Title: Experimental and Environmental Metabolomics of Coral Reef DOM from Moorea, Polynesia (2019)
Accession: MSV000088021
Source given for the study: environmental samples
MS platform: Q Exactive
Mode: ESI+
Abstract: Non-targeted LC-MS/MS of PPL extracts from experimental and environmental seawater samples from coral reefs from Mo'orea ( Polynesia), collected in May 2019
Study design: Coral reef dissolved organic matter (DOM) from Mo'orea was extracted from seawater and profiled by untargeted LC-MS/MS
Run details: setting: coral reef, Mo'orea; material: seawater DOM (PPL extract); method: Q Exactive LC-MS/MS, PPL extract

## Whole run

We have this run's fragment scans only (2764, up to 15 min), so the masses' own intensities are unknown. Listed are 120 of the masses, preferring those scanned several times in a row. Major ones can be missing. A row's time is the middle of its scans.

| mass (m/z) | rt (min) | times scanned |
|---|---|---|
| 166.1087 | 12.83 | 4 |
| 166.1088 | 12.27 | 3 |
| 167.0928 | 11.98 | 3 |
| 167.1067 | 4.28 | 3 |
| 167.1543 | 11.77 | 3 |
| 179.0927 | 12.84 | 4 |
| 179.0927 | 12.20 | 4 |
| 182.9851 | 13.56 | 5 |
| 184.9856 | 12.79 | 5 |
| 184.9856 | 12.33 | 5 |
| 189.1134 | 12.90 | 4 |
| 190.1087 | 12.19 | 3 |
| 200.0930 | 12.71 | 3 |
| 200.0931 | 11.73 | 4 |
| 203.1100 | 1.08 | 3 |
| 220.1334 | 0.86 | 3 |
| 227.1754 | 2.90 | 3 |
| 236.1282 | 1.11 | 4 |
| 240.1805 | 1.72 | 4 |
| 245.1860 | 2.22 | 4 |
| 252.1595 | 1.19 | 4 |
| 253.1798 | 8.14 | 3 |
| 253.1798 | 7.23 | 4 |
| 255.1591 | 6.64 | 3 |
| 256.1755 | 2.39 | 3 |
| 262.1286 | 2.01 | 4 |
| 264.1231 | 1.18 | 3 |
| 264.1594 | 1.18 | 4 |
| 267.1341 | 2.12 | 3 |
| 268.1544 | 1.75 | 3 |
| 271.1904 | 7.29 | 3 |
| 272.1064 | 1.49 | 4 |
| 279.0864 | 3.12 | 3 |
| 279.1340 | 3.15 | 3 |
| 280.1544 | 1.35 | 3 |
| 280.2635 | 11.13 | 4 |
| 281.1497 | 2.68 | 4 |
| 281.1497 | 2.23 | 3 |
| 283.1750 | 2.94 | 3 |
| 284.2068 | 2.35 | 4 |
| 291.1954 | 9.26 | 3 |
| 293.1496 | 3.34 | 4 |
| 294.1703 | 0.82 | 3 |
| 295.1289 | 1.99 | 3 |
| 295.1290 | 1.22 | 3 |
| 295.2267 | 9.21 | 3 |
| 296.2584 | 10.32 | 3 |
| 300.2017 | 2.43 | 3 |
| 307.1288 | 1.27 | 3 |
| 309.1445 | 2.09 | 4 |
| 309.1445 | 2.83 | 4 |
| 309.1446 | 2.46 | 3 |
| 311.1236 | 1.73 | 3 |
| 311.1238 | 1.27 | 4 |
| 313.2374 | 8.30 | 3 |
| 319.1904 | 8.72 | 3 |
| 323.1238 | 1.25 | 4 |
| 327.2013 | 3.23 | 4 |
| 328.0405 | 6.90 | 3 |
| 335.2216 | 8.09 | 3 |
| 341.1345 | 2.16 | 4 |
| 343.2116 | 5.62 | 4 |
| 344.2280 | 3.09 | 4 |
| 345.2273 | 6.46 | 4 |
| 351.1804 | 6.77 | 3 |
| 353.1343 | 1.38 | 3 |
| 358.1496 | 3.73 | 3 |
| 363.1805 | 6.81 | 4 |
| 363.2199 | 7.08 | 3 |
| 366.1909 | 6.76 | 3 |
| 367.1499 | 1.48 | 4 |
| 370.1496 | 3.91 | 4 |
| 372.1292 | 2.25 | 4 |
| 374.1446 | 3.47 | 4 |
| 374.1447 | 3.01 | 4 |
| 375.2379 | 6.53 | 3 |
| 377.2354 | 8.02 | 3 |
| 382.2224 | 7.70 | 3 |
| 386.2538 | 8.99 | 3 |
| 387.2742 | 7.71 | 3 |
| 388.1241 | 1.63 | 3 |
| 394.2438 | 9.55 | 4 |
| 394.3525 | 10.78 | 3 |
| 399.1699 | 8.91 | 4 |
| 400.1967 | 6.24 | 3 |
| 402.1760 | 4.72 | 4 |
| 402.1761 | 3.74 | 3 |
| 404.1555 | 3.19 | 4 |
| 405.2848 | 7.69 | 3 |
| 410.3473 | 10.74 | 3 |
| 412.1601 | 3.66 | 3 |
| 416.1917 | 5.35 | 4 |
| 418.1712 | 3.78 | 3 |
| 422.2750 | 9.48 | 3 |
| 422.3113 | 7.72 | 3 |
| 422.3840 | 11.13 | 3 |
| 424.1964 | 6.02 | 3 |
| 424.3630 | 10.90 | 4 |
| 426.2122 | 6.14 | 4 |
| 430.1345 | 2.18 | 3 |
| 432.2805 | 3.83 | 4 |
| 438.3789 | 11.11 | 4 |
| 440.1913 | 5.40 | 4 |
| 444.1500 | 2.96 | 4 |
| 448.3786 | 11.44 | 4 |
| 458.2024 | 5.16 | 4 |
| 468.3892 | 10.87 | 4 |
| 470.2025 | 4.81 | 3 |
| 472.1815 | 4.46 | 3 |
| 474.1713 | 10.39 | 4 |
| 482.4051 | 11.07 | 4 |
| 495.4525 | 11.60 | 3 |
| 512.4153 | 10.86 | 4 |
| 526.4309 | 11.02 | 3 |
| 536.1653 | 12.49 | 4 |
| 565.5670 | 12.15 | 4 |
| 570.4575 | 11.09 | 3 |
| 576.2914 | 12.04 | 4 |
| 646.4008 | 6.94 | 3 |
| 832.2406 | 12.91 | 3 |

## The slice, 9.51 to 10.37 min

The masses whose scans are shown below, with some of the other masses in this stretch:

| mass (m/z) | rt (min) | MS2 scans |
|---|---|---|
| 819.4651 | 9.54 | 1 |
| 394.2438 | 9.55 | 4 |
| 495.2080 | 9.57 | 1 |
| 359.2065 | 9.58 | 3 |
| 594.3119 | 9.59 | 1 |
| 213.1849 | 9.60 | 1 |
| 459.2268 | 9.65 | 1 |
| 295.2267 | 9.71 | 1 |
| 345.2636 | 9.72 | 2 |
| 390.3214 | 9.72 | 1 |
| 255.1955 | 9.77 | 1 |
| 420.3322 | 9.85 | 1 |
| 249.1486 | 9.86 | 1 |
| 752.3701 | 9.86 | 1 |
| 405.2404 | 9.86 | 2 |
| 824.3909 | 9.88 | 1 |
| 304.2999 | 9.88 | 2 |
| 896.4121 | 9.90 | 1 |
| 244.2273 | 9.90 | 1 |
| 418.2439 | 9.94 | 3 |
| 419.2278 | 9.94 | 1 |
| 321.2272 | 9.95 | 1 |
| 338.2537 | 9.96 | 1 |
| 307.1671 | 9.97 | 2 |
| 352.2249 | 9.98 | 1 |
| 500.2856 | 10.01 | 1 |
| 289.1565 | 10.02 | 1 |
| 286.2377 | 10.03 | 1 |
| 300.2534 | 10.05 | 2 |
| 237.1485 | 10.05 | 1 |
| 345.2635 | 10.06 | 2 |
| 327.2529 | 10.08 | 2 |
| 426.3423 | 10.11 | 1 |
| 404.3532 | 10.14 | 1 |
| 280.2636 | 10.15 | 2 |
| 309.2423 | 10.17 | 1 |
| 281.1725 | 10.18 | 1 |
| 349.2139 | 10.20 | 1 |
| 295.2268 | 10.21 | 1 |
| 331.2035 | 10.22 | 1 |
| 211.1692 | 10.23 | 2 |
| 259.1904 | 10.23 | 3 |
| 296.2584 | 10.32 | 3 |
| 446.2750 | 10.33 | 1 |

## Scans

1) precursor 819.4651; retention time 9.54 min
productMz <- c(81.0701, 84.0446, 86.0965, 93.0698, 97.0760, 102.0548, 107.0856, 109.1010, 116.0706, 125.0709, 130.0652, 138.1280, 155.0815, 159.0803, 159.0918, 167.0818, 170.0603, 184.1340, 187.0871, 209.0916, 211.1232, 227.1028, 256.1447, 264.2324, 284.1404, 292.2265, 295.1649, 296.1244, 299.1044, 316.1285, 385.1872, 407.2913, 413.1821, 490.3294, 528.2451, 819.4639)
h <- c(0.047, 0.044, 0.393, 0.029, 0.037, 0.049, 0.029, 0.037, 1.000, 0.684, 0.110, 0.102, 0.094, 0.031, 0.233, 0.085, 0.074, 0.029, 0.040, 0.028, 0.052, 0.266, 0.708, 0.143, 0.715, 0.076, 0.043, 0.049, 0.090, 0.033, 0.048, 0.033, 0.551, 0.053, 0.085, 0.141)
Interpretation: Low-mass fragments fit 167.0818 C8H11N2O2+, 159.0918 C10H11N2+, 155.0815 C7H11N2O2+, 138.1280 C9H16N+, 130.0652 C9H8N+, 125.0709 C6H9N2O+, 116.0706 C5H10NO2+, 86.0965 C5H12N+.

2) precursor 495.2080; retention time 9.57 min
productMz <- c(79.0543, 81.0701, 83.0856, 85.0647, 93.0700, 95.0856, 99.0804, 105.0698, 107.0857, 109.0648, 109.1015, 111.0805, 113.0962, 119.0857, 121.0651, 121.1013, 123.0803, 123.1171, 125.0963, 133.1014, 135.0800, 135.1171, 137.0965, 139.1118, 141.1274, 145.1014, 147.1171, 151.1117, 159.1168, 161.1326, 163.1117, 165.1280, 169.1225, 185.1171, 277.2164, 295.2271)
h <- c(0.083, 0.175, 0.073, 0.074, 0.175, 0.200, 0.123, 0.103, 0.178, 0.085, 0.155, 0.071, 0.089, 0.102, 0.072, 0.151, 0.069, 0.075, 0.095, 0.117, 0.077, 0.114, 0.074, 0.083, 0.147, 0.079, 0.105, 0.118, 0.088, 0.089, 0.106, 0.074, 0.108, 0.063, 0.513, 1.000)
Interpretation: Tentative formulas, best first: C21H35O13+, score 0.72; C22H39O8S2+, score 0.09. Under C21H35O13+: assigned product ions: 295.2271 C18H31O3+, 277.2164 C18H29O2+, 185.1171 C10H17O3+, 169.1225 C10H17O2+, 165.1280 C11H17O+, 163.1117 C11H15O+, 161.1326 C12H17+, 159.1168 C12H15+, 151.1117 C10H15O+, 147.1171 C11H15+, 145.1014 C11H13+, 141.1274 C9H17O+, 139.1118 C9H15O+, 137.0965 C9H13O+, 135.1171 C10H15+, 135.0800 C9H11O+, 133.1014 C10H13+, 125.0963 C8H13O+, 123.1171 C9H15+, 123.0803 C8H11O+, 121.1013 C9H13+, 121.0651 C8H9O+, 119.0857 C9H11+, 113.0962 C7H13O+, 111.0805 C7H11O+, 109.1015 C8H13+, 109.0648 C7H9O+, 107.0857 C8H11+, 105.0698 C8H9+, 99.0804 C6H11O+, 95.0856 C7H11+, 93.0700 C7H9+, 85.0647 C5H9O+, 83.0856 C6H11+, 81.0701 C6H9+, 79.0543 C6H7+.

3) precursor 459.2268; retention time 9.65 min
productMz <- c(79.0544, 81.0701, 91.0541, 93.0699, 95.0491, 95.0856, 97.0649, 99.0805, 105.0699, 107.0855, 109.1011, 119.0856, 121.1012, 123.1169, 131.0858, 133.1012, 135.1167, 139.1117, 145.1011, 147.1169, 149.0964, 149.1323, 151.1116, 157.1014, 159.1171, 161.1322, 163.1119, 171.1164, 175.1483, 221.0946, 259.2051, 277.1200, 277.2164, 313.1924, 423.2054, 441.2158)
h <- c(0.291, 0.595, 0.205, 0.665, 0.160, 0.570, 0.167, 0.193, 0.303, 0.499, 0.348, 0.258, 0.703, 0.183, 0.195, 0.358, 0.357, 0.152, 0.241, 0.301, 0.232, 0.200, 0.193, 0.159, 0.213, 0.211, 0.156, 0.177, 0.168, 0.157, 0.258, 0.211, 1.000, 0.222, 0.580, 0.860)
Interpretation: Precursor loses H2O to 441.2158, 2 H2O to 423.2054. Tentative formulas, best first: C19H41O8P2+, score 0.66; C24H37NaO5P+, score 0.08. Top candidate: [M+H]+ of C19H40O8P2. Under C19H41O8P2+: peaks explained: 441.2158 C19H39O7P2+, 423.2054 C19H37O6P2+, 313.1924 C17H30O3P+, 277.2164 C18H29O2+, 277.1200 C12H22O5P+, 259.2051 C18H27O+, 221.0946 C9H18O4P+, 175.1483 C13H19+, 171.1164 C13H15+, 163.1119 C11H15O+, 161.1322 C12H17+, 159.1171 C12H15+, 157.1014 C12H13+, 151.1116 C10H15O+, 149.1323 C11H17+, 149.0964 C10H13O+, 147.1169 C11H15+, 145.1011 C11H13+, 139.1117 C9H15O+, 135.1167 C10H15+, 133.1012 C10H13+, 131.0858 C10H11+, 123.1169 C9H15+, 121.1012 C9H13+, 119.0856 C9H11+, 109.1011 C8H13+, 107.0855 C8H11+, 105.0699 C8H9+, 99.0805 C6H11O+, 97.0649 C6H9O+, 95.0856 C7H11+, 95.0491 C6H7O+, 93.0699 C7H9+, 91.0541 C7H7+, 81.0701 C6H9+, 79.0544 C6H7+.

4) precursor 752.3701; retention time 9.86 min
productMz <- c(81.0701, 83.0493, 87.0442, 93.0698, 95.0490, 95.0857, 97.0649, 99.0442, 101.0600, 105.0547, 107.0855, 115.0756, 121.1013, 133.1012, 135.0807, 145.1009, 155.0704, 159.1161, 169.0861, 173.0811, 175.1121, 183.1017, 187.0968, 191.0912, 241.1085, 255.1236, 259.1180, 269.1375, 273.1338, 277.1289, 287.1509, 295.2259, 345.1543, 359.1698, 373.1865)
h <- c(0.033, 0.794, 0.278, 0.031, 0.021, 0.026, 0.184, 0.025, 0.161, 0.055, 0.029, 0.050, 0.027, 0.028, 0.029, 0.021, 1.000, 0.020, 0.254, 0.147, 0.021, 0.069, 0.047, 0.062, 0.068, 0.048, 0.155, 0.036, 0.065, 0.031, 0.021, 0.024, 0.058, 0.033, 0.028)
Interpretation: C34H58NO17+; most likely C34H54O17 as [M+NH4]+. No structure assigned. (p = 0.93).
Structure candidates for C34H54O17 [M+NH4]+, most likely first:
- 10% CCOC(=O)CC(C)OC(=O)CC(C)OC(=O)CC(C)OC(=O)CC(C)OC(=O)CC(C)OC(=O)CC(C)OC(=O)CC(C)OC(=O)CC(C)O (in silico)
- 90% other
Assigned peaks:
- 345.1543: C16H25O8+
- 273.1338: C13H21O6+
- 259.1180: C12H19O6+
- 255.1236: C13H19O5+
- 191.0912: C8H15O5+
- 187.0968: C9H15O4+
- 183.1017: C10H15O3+
- 173.0811: C8H13O4+
- 169.0861: C9H13O3+
- 155.0704: C8H11O3+
- 115.0756: C6H11O2+
- 105.0547: C4H9O3+
- 101.0600: C5H9O2+
- 97.0649: C6H9O+
- 87.0442: C4H7O2+
- 83.0493: C5H7O+

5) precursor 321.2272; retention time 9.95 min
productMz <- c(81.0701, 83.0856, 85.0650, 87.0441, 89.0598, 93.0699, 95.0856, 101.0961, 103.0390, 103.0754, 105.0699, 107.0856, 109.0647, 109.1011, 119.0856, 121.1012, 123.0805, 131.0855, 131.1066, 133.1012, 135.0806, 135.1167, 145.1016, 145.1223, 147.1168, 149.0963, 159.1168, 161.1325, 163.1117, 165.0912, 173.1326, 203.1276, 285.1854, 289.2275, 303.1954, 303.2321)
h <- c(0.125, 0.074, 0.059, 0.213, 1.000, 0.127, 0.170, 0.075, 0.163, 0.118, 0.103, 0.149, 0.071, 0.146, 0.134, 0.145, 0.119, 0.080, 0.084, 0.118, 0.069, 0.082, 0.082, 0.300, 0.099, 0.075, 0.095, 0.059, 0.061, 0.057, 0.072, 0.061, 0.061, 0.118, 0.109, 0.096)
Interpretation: C16H33O6+; most likely C16H32O6 as [M+H]+. No structure assigned. (p = 0.96).
Assigned peaks:
- 203.1276: C10H19O4+
- 173.1326: C13H17+
- 165.0912: C10H13O2+
- 163.1117: C11H15O+
- 161.1325: C12H17+
- 159.1168: C12H15+
- 149.0963: C10H13O+
- 147.1168: C11H15+
- 145.1223: C8H17O2+
- 145.1016: C11H13+
- 135.1167: C10H15+
- 135.0806: C9H11O+
- 133.1012: C10H13+
- 131.1066: C7H15O2+
- 131.0855: C10H11+
- 123.0805: C8H11O+
- 121.1012: C9H13+
- 119.0856: C9H11+
- 109.1011: C8H13+
- 109.0647: C7H9O+
- 107.0856: C8H11+
- 105.0699: C8H9+
- 103.0754: C5H11O2+
- 103.0390: C4H7O3+
- 101.0961: C6H13O+
- 95.0856: C7H11+
- 93.0699: C7H9+
- 89.0598: C4H9O2+
- 87.0441: C4H7O2+
- 85.0650: C5H9O+
- 83.0856: C6H11+
- 81.0701: C6H9+

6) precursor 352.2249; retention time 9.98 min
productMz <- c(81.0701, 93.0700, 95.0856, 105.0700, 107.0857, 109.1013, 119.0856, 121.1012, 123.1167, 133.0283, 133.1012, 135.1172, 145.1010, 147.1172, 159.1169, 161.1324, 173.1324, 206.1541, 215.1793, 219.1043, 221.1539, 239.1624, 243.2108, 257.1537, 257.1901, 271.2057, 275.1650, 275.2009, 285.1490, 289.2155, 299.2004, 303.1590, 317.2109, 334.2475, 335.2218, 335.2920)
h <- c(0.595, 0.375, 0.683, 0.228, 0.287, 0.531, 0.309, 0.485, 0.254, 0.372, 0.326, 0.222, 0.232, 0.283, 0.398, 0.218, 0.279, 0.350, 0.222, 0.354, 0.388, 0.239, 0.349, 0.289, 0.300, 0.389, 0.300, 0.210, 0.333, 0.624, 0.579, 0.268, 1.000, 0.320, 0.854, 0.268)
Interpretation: Low-mass fragments fit 173.1324 C13H17+, 161.1324 C12H17+, 159.1169 C12H15+, 147.1172 C11H15+, 145.1010 C11H13+, 135.1172 C10H15+, 133.1012 C10H13+, 123.1167 C9H15+, 121.1012 C9H13+, 119.0856 C9H11+, 109.1013 C8H13+, 107.0857 C8H11+, 105.0700 C8H9+, 95.0856 C7H11+, 93.0700 C7H9+, 81.0701 C6H9+. Tentative formulas, best first: C16H35NO5P+, score 0.27. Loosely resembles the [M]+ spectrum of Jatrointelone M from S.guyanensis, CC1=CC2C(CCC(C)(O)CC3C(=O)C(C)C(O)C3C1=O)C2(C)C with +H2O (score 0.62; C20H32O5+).

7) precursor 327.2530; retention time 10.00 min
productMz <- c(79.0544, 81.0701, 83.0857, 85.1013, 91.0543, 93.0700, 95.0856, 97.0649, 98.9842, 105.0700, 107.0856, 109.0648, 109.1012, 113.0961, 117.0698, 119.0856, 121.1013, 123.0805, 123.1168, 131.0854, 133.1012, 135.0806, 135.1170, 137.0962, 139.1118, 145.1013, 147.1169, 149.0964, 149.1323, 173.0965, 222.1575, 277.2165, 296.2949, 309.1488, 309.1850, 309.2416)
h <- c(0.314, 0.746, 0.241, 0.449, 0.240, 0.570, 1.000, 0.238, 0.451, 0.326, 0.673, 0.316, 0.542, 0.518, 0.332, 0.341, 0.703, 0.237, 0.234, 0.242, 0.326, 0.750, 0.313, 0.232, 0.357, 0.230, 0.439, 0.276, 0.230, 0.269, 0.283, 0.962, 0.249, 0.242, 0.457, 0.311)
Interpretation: C19H35O4+; most likely C19H34O4 as [M+H]+. No structure assigned. (p = 0.87).
Assigned peaks:
- 309.2416: C19H33O3+ (H2O lost)
- 277.2165: C18H29O2+
- 173.0965: C12H13O+
- 149.1323: C11H17+
- 149.0964: C10H13O+
- 147.1169: C11H15+
- 145.1013: C11H13+
- 139.1118: C9H15O+
- 137.0962: C9H13O+
- 135.1170: C10H15+
- 135.0806: C9H11O+
- 133.1012: C10H13+
- 131.0854: C10H11+
- 123.1168: C9H15+
- 123.0805: C8H11O+
- 121.1013: C9H13+
- 119.0856: C9H11+
- 117.0698: C9H9+
- 113.0961: C7H13O+
- 109.1012: C8H13+
- 109.0648: C7H9O+
- 107.0856: C8H11+
- 105.0700: C8H9+
- 97.0649: C6H9O+
- 95.0856: C7H11+
- 93.0700: C7H9+
- 91.0543: C7H7+
- 85.1013: C6H13+
- 83.0857: C6H11+
- 81.0701: C6H9+
- 79.0544: C6H7+

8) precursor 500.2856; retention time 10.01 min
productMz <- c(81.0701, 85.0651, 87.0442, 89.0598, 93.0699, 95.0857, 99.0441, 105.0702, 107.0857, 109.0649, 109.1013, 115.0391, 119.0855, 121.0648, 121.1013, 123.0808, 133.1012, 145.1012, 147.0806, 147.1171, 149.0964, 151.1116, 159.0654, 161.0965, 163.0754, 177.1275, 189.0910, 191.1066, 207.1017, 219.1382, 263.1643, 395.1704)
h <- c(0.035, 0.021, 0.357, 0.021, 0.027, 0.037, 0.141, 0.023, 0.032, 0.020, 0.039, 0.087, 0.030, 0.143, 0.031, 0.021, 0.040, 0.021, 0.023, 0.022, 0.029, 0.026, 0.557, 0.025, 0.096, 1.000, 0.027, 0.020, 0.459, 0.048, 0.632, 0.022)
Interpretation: C25H42NO9+; most likely C25H38O9 as [M+NH4]+. No structure assigned. (p = 0.95).
Assigned peaks:
- 263.1643: C16H23O3+
- 219.1382: C14H19O2+
- 207.1017: C12H15O3+
- 177.1275: C12H17O+
- 163.0754: C10H11O2+
- 159.0654: C7H11O4+
- 121.0648: C8H9O+
- 115.0391: C5H7O3+
- 99.0441: C5H7O2+
- 87.0442: C4H7O2+

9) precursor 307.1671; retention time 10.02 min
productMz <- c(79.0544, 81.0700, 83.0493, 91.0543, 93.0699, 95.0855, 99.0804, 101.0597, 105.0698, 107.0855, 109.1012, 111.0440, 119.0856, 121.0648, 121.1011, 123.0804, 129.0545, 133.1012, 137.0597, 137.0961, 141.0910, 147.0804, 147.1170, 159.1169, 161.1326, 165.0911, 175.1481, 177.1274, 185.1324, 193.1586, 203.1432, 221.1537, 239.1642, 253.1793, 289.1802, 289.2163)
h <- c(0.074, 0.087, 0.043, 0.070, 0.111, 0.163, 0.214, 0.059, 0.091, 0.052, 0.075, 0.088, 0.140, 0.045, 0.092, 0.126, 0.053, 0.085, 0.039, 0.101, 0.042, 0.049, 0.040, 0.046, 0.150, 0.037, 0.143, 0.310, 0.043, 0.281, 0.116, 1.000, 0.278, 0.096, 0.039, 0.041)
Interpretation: Composition C16H28KO3+; not identified further. This ion alone may not settle the call. (p = 0.96).
Assigned peaks:
- 253.1793: C15H25O3+ (CH3K lost)
- 239.1642: C14H23O3+ (C2H5K lost)
- 221.1537: C14H21O2+
- 203.1432: C14H19O+
- 193.1586: C13H21O+
- 185.1324: C14H17+
- 177.1274: C12H17O+
- 175.1481: C13H19+
- 161.1326: C12H17+
- 159.1169: C12H15+
- 147.0804: C10H11O+
- 141.0910: C8H13O2+
- 137.0961: C9H13O+
- 133.1012: C10H13+
- 129.0545: C6H9O3+
- 123.0804: C8H11O+
- 121.1011: C9H13+
- 121.0648: C8H9O+
- 119.0856: C9H11+
- 111.0440: C6H7O2+
- 109.1012: C8H13+
- 107.0855: C8H11+
- 105.0698: C8H9+
- 101.0597: C5H9O2+
- 99.0804: C6H11O+
- 95.0855: C7H11+
- 93.0699: C7H9+
- 91.0543: C7H7+
- 83.0493: C5H7O+
- 81.0700: C6H9+
- 79.0544: C6H7+

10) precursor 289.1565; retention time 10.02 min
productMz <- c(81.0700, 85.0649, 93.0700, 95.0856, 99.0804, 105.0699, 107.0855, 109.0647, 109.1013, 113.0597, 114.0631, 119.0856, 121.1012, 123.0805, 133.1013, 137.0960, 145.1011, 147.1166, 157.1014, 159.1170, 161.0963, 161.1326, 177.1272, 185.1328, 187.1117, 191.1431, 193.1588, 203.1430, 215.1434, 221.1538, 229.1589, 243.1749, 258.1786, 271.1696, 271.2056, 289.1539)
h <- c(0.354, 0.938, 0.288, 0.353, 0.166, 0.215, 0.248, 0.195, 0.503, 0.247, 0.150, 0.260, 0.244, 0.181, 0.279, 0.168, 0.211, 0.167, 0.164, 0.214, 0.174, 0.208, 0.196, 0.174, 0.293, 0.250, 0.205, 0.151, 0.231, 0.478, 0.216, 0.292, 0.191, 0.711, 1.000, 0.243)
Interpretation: Low-mass fragments fit 161.1326 C12H17+, 159.1170 C12H15+, 157.1014 C12H13+, 147.1166 C11H15+, 145.1011 C11H13+, 137.0960 C9H13O+, 133.1013 C10H13+, 123.0805 C8H11O+, 121.1012 C9H13+, 119.0856 C9H11+, 113.0597 C6H9O2+, 109.1013 C8H13+, 109.0647 C7H9O+, 107.0855 C8H11+, 105.0699 C8H9+, 99.0804 C6H11O+, 95.0856 C7H11+, 93.0700 C7H9+, 85.0649 C5H9O+, 81.0700 C6H9+.

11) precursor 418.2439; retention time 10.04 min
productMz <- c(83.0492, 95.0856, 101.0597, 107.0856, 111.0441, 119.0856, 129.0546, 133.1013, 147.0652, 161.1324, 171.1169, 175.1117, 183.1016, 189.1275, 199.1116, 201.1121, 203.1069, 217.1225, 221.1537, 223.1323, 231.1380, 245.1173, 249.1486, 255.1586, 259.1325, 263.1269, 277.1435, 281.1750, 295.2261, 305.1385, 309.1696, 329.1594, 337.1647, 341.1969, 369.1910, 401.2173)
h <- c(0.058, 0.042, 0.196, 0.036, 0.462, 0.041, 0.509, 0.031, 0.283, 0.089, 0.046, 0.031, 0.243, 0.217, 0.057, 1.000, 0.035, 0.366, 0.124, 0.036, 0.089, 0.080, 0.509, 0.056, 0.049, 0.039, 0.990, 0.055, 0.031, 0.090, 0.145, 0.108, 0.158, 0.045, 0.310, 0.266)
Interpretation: Composition C20H36NO8+; not identified further. (p = 0.98).
Assigned peaks:
- 401.2173: C20H33O8+ (NH3 lost)
- 369.1910: C19H29O7+
- 341.1969: C18H29O6+ (C2H7NO2 lost)
- 337.1647: C18H25O6+
- 329.1594: C16H25O7+ (C4H11NO lost)
- 309.1696: C17H25O5+
- 305.1385: C17H21O5+
- 281.1750: C16H25O4+
- 255.1586: C14H23O4+
- 221.1537: C14H21O2+
- 217.1225: C14H17O2+
- 201.1121: C10H17O4+
- 199.1116: C14H15O+
- 189.1275: C13H17O+
- 183.1016: C10H15O3+
- 171.1169: C13H15+
- 161.1324: C12H17+
- 147.0652: C6H11O4+
- 129.0546: C6H9O3+
- 119.0856: C9H11+
- 111.0441: C6H7O2+
- 101.0597: C5H9O2+
- 95.0856: C7H11+
- 83.0492: C5H7O+

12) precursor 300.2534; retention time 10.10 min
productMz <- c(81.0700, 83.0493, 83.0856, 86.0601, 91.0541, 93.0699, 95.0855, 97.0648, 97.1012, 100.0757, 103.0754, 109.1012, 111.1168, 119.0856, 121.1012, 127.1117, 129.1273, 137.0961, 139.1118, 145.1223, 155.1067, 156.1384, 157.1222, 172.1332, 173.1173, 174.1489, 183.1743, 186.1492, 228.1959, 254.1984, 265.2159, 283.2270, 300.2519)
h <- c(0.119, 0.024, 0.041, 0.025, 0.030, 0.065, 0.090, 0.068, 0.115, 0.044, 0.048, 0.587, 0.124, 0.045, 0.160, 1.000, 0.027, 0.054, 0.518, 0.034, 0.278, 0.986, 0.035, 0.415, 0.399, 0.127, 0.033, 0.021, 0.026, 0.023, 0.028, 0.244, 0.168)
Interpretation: Composition C17H34NO3+; not identified further. (p = 0.99).
Assigned peaks:
- 300.2519: C17H34NO3+ (precursor)
- 283.2270: C17H31O3+ (NH3 lost)
- 174.1489: C9H20NO2+
- 173.1173: C9H17O3+
- 172.1332: C9H18NO2+
- 156.1384: C9H18NO+
- 155.1067: C9H15O2+
- 139.1118: C9H15O+
- 137.0961: C9H13O+
- 127.1117: C8H15O+
- 121.1012: C9H13+
- 119.0856: C9H11+
- 111.1168: C8H15+
- 109.1012: C8H13+
- 103.0754: C5H11O2+
- 100.0757: C5H10NO+
- 97.1012: C7H13+
- 97.0648: C6H9O+
- 95.0855: C7H11+
- 93.0699: C7H9+
- 83.0856: C6H11+
- 81.0700: C6H9+

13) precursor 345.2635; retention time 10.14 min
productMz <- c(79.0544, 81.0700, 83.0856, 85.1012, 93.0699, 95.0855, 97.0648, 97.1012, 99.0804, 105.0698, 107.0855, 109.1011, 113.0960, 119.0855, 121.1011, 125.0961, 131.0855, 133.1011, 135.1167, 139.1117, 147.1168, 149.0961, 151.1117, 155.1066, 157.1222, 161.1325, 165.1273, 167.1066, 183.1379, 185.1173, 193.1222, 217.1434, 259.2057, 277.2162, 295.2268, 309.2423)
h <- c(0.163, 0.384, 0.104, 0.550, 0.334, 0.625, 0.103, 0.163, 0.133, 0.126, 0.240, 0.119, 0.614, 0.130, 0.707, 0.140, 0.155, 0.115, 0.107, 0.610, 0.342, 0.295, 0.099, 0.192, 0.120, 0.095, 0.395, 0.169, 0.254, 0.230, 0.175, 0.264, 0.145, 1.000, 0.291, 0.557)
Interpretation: Tentatively the lipid FA 18:1;O3 methyl ester (C19H36O5, [M+H]+). (p = 0.54).
Assigned peaks:
- 309.2423: C19H33O3+ (2 H2O lost)
- 295.2268: C18H31O3+
- 277.2162: C18H29O2+
- 259.2057: C18H27O+
- 217.1434: C11H21O4+
- 185.1173: C10H17O3+
- 183.1379: C11H19O2+
- 167.1066: C10H15O2+
- 165.1273: C11H17O+
- 161.1325: C12H17+
- 157.1222: C9H17O2+
- 155.1066: C9H15O2+
- 151.1117: C10H15O+
- 149.0961: C10H13O+
- 147.1168: C11H15+
- 139.1117: C9H15O+
- 135.1167: C10H15+
- 133.1011: C10H13+
- 131.0855: C10H11+
- 125.0961: C8H13O+
- 121.1011: C9H13+
- 119.0855: C9H11+
- 113.0960: C7H13O+
- 109.1011: C8H13+
- 107.0855: C8H11+
- 105.0698: C8H9+
- 99.0804: C6H11O+
- 97.1012: C7H13+
- 97.0648: C6H9O+
- 95.0855: C7H11+
- 93.0699: C7H9+
- 85.1012: C6H13+
- 83.0856: C6H11+
- 81.0700: C6H9+
- 79.0544: C6H7+

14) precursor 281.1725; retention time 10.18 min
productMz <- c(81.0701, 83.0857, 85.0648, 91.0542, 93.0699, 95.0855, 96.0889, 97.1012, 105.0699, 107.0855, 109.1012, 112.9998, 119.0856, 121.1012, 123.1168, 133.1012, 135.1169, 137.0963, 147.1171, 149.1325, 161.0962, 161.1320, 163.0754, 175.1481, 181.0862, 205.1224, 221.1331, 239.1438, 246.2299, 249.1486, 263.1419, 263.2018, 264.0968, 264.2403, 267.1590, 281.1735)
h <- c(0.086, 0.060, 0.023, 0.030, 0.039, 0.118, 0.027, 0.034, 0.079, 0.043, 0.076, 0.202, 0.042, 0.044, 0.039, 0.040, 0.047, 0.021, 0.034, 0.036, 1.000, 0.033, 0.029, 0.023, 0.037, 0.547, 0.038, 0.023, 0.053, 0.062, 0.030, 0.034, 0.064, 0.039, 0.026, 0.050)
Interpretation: C14H26NaO4+; most likely C14H26O4 as [M+Na]+. No structure assigned. This ion alone may not settle the call. (p = 0.92).
Assigned peaks:
- 281.1735: C14H26NaO4+ (precursor)
- 161.0962: C11H13O+
- 135.1169: C10H15+
- 121.1012: C9H13+
- 119.0856: C9H11+
- 109.1012: C8H13+
- 107.0855: C8H11+
- 105.0699: C8H9+
- 95.0855: C7H11+
- 83.0857: C6H11+
- 81.0701: C6H9+

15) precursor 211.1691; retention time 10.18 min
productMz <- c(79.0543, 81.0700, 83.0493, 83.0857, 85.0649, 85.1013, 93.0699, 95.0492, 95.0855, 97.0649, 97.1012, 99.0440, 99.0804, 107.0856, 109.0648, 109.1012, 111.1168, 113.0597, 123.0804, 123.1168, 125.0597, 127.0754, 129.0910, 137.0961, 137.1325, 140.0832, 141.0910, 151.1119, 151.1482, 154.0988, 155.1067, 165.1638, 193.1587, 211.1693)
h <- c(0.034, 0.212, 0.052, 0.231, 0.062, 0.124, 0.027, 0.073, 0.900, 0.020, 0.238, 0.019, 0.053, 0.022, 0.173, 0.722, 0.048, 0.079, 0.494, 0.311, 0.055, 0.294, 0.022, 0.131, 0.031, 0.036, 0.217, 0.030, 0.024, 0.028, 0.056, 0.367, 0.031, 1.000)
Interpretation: C13H23O2+; most likely C13H22O2 as [M+H]+. No structure assigned. (p = 0.99).
Assigned peaks:
- 211.1693: C13H23O2+ (precursor)
- 165.1638: C12H21+ (CH2O2 lost)
- 155.1067: C9H15O2+ (C4H8 lost)
- 141.0910: C8H13O2+ (C5H10 lost)
- 137.0961: C9H13O+ (C4H10O lost)
- 127.0754: C7H11O2+ (C6H12 lost)
- 125.0597: C7H9O2+ (C6H14 lost)
- 123.1168: C9H15+ (C4H8O2 lost)
- 123.0804: C8H11O+ (C5H12O lost)
- 113.0597: C6H9O2+ (C7H14 lost)
- 111.1168: C8H15+
- 109.1012: C8H13+
- 109.0648: C7H9O+
- 99.0804: C6H11O+
- 97.1012: C7H13+
- 95.0855: C7H11+
- 95.0492: C6H7O+
- 85.1013: C6H13+
- 85.0649: C5H9O+
- 83.0857: C6H11+
- 83.0493: C5H7O+
- 81.0700: C6H9+

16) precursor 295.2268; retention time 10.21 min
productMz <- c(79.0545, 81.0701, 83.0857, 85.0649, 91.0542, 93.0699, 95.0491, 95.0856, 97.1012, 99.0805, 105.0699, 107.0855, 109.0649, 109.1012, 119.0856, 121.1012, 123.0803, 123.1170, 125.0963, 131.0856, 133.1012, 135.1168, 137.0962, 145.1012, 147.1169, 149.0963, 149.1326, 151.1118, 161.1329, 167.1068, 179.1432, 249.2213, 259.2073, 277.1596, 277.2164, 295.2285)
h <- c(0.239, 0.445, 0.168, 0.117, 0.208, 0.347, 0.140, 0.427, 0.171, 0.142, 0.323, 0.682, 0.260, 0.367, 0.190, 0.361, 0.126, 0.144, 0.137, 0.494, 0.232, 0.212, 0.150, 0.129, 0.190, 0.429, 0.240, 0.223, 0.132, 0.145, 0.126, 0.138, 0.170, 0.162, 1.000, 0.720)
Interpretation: Composition C18H31O3+; not identified further. (p = 1.00).
Assigned peaks:
- 295.2285: C18H31O3+ (precursor)
- 277.2164: C18H29O2+ (H2O lost)
- 249.2213: C17H29O+ (CH2O2 lost)
- 179.1432: C12H19O+
- 167.1068: C10H15O2+
- 161.1329: C12H17+
- 151.1118: C10H15O+
- 149.1326: C11H17+
- 149.0963: C10H13O+
- 147.1169: C11H15+
- 145.1012: C11H13+
- 137.0962: C9H13O+
- 135.1168: C10H15+
- 133.1012: C10H13+
- 131.0856: C10H11+
- 125.0963: C8H13O+
- 123.1170: C9H15+
- 123.0803: C8H11O+
- 121.1012: C9H13+
- 119.0856: C9H11+
- 109.1012: C8H13+
- 109.0649: C7H9O+
- 107.0855: C8H11+
- 105.0699: C8H9+
- 99.0805: C6H11O+
- 97.1012: C7H13+
- 95.0856: C7H11+
- 95.0491: C6H7O+
- 93.0699: C7H9+
- 91.0542: C7H7+
- 85.0649: C5H9O+
- 83.0857: C6H11+
- 81.0701: C6H9+
- 79.0545: C6H7+

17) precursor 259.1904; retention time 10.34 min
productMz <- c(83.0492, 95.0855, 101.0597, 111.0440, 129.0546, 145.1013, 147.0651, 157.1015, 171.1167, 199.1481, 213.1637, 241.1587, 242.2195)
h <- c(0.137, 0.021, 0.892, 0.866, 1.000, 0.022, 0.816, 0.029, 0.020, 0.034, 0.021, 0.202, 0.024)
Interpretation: C14H27O4+; most likely C14H26O4 as [M+H]+. No structure assigned. (p = 1.00).
Assigned peaks:
- 147.0651: C6H11O4+
- 129.0546: C6H9O3+
- 111.0440: C6H7O2+
- 101.0597: C5H9O2+
- 83.0492: C5H7O+

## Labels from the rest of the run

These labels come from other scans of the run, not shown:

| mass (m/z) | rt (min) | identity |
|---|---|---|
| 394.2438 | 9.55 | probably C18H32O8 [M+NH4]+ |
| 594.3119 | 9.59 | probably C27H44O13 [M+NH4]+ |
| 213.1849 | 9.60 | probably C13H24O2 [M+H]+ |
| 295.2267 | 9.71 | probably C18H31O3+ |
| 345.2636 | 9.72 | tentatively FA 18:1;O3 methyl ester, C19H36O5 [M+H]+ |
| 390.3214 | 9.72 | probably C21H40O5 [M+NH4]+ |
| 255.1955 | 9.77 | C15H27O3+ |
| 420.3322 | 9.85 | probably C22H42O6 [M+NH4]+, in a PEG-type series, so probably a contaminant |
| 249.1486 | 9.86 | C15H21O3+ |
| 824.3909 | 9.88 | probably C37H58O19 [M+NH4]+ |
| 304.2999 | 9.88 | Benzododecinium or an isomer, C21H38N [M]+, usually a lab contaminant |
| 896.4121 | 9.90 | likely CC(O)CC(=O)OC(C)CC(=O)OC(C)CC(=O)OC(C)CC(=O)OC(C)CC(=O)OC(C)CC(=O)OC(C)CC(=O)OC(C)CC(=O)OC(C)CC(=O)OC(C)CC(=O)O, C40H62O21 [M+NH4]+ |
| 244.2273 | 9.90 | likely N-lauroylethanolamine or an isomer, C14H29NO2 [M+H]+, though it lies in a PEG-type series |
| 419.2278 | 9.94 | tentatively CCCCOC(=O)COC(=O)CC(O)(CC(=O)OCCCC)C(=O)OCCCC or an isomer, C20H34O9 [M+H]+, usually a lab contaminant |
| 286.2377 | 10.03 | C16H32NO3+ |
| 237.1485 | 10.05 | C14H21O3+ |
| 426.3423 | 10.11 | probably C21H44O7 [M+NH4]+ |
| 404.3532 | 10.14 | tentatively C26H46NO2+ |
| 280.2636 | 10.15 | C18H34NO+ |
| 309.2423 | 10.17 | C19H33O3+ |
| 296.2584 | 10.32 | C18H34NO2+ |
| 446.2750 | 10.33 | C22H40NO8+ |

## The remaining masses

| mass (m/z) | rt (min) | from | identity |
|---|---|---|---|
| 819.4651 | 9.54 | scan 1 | unknown |
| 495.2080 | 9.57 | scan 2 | unknown |
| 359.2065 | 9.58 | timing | probably [M+H-H2O]+ of the molecule that gives 394.2438 (C18H32O8) |
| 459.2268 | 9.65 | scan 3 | unknown |
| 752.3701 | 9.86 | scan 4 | probably C34H54O17 [M+NH4]+ |
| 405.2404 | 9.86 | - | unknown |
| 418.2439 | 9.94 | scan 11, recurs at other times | C20H36NO8+ (perhaps background, or a peak's tail) |
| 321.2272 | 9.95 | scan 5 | probably C16H32O6 [M+H]+ |
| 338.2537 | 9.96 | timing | probably [M+NH4]+ of the molecule that gives 321.2272 (C16H32O6) |
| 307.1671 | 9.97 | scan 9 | probably C16H28KO3+ |
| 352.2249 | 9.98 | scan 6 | unknown |
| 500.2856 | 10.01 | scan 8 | probably C25H38O9 [M+NH4]+ |
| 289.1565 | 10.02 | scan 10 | unknown |
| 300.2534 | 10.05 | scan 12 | C17H34NO3+ |
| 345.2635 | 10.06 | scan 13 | tentatively FA 18:1;O3 methyl ester, C19H36O5 [M+H]+ |
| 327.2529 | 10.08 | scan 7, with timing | probably [M+H-H2O]+ of the molecule that gives 345.2635 (tentatively FA 18:1;O3 methyl ester) |
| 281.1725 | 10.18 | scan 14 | probably C14H26O4 [M+Na]+ |
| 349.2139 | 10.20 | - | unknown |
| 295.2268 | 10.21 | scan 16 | C18H31O3+ |
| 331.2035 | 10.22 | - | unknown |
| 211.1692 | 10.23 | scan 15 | probably C13H22O2 [M+H]+ |
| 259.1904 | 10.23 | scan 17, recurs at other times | probably C14H26O4 [M+H]+ (perhaps background, or a peak's tail) |

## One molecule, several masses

- At 9.55 min, 2 masses probably come from one molecule, C18H32O8: 394.2438 [M+NH4]+ and 359.2065 [M+H-H2O]+.
- At 9.95 min, 2 masses probably come from one molecule, C16H32O6: 321.2272 [M+H]+ and 338.2537 [M+NH4]+.
- At 10.06 min, 2 masses probably come from one molecule, tentatively FA 18:1;O3 methyl ester (C19H36O5): 345.2635 [M+H]+ and 327.2529 [M+H-H2O]+.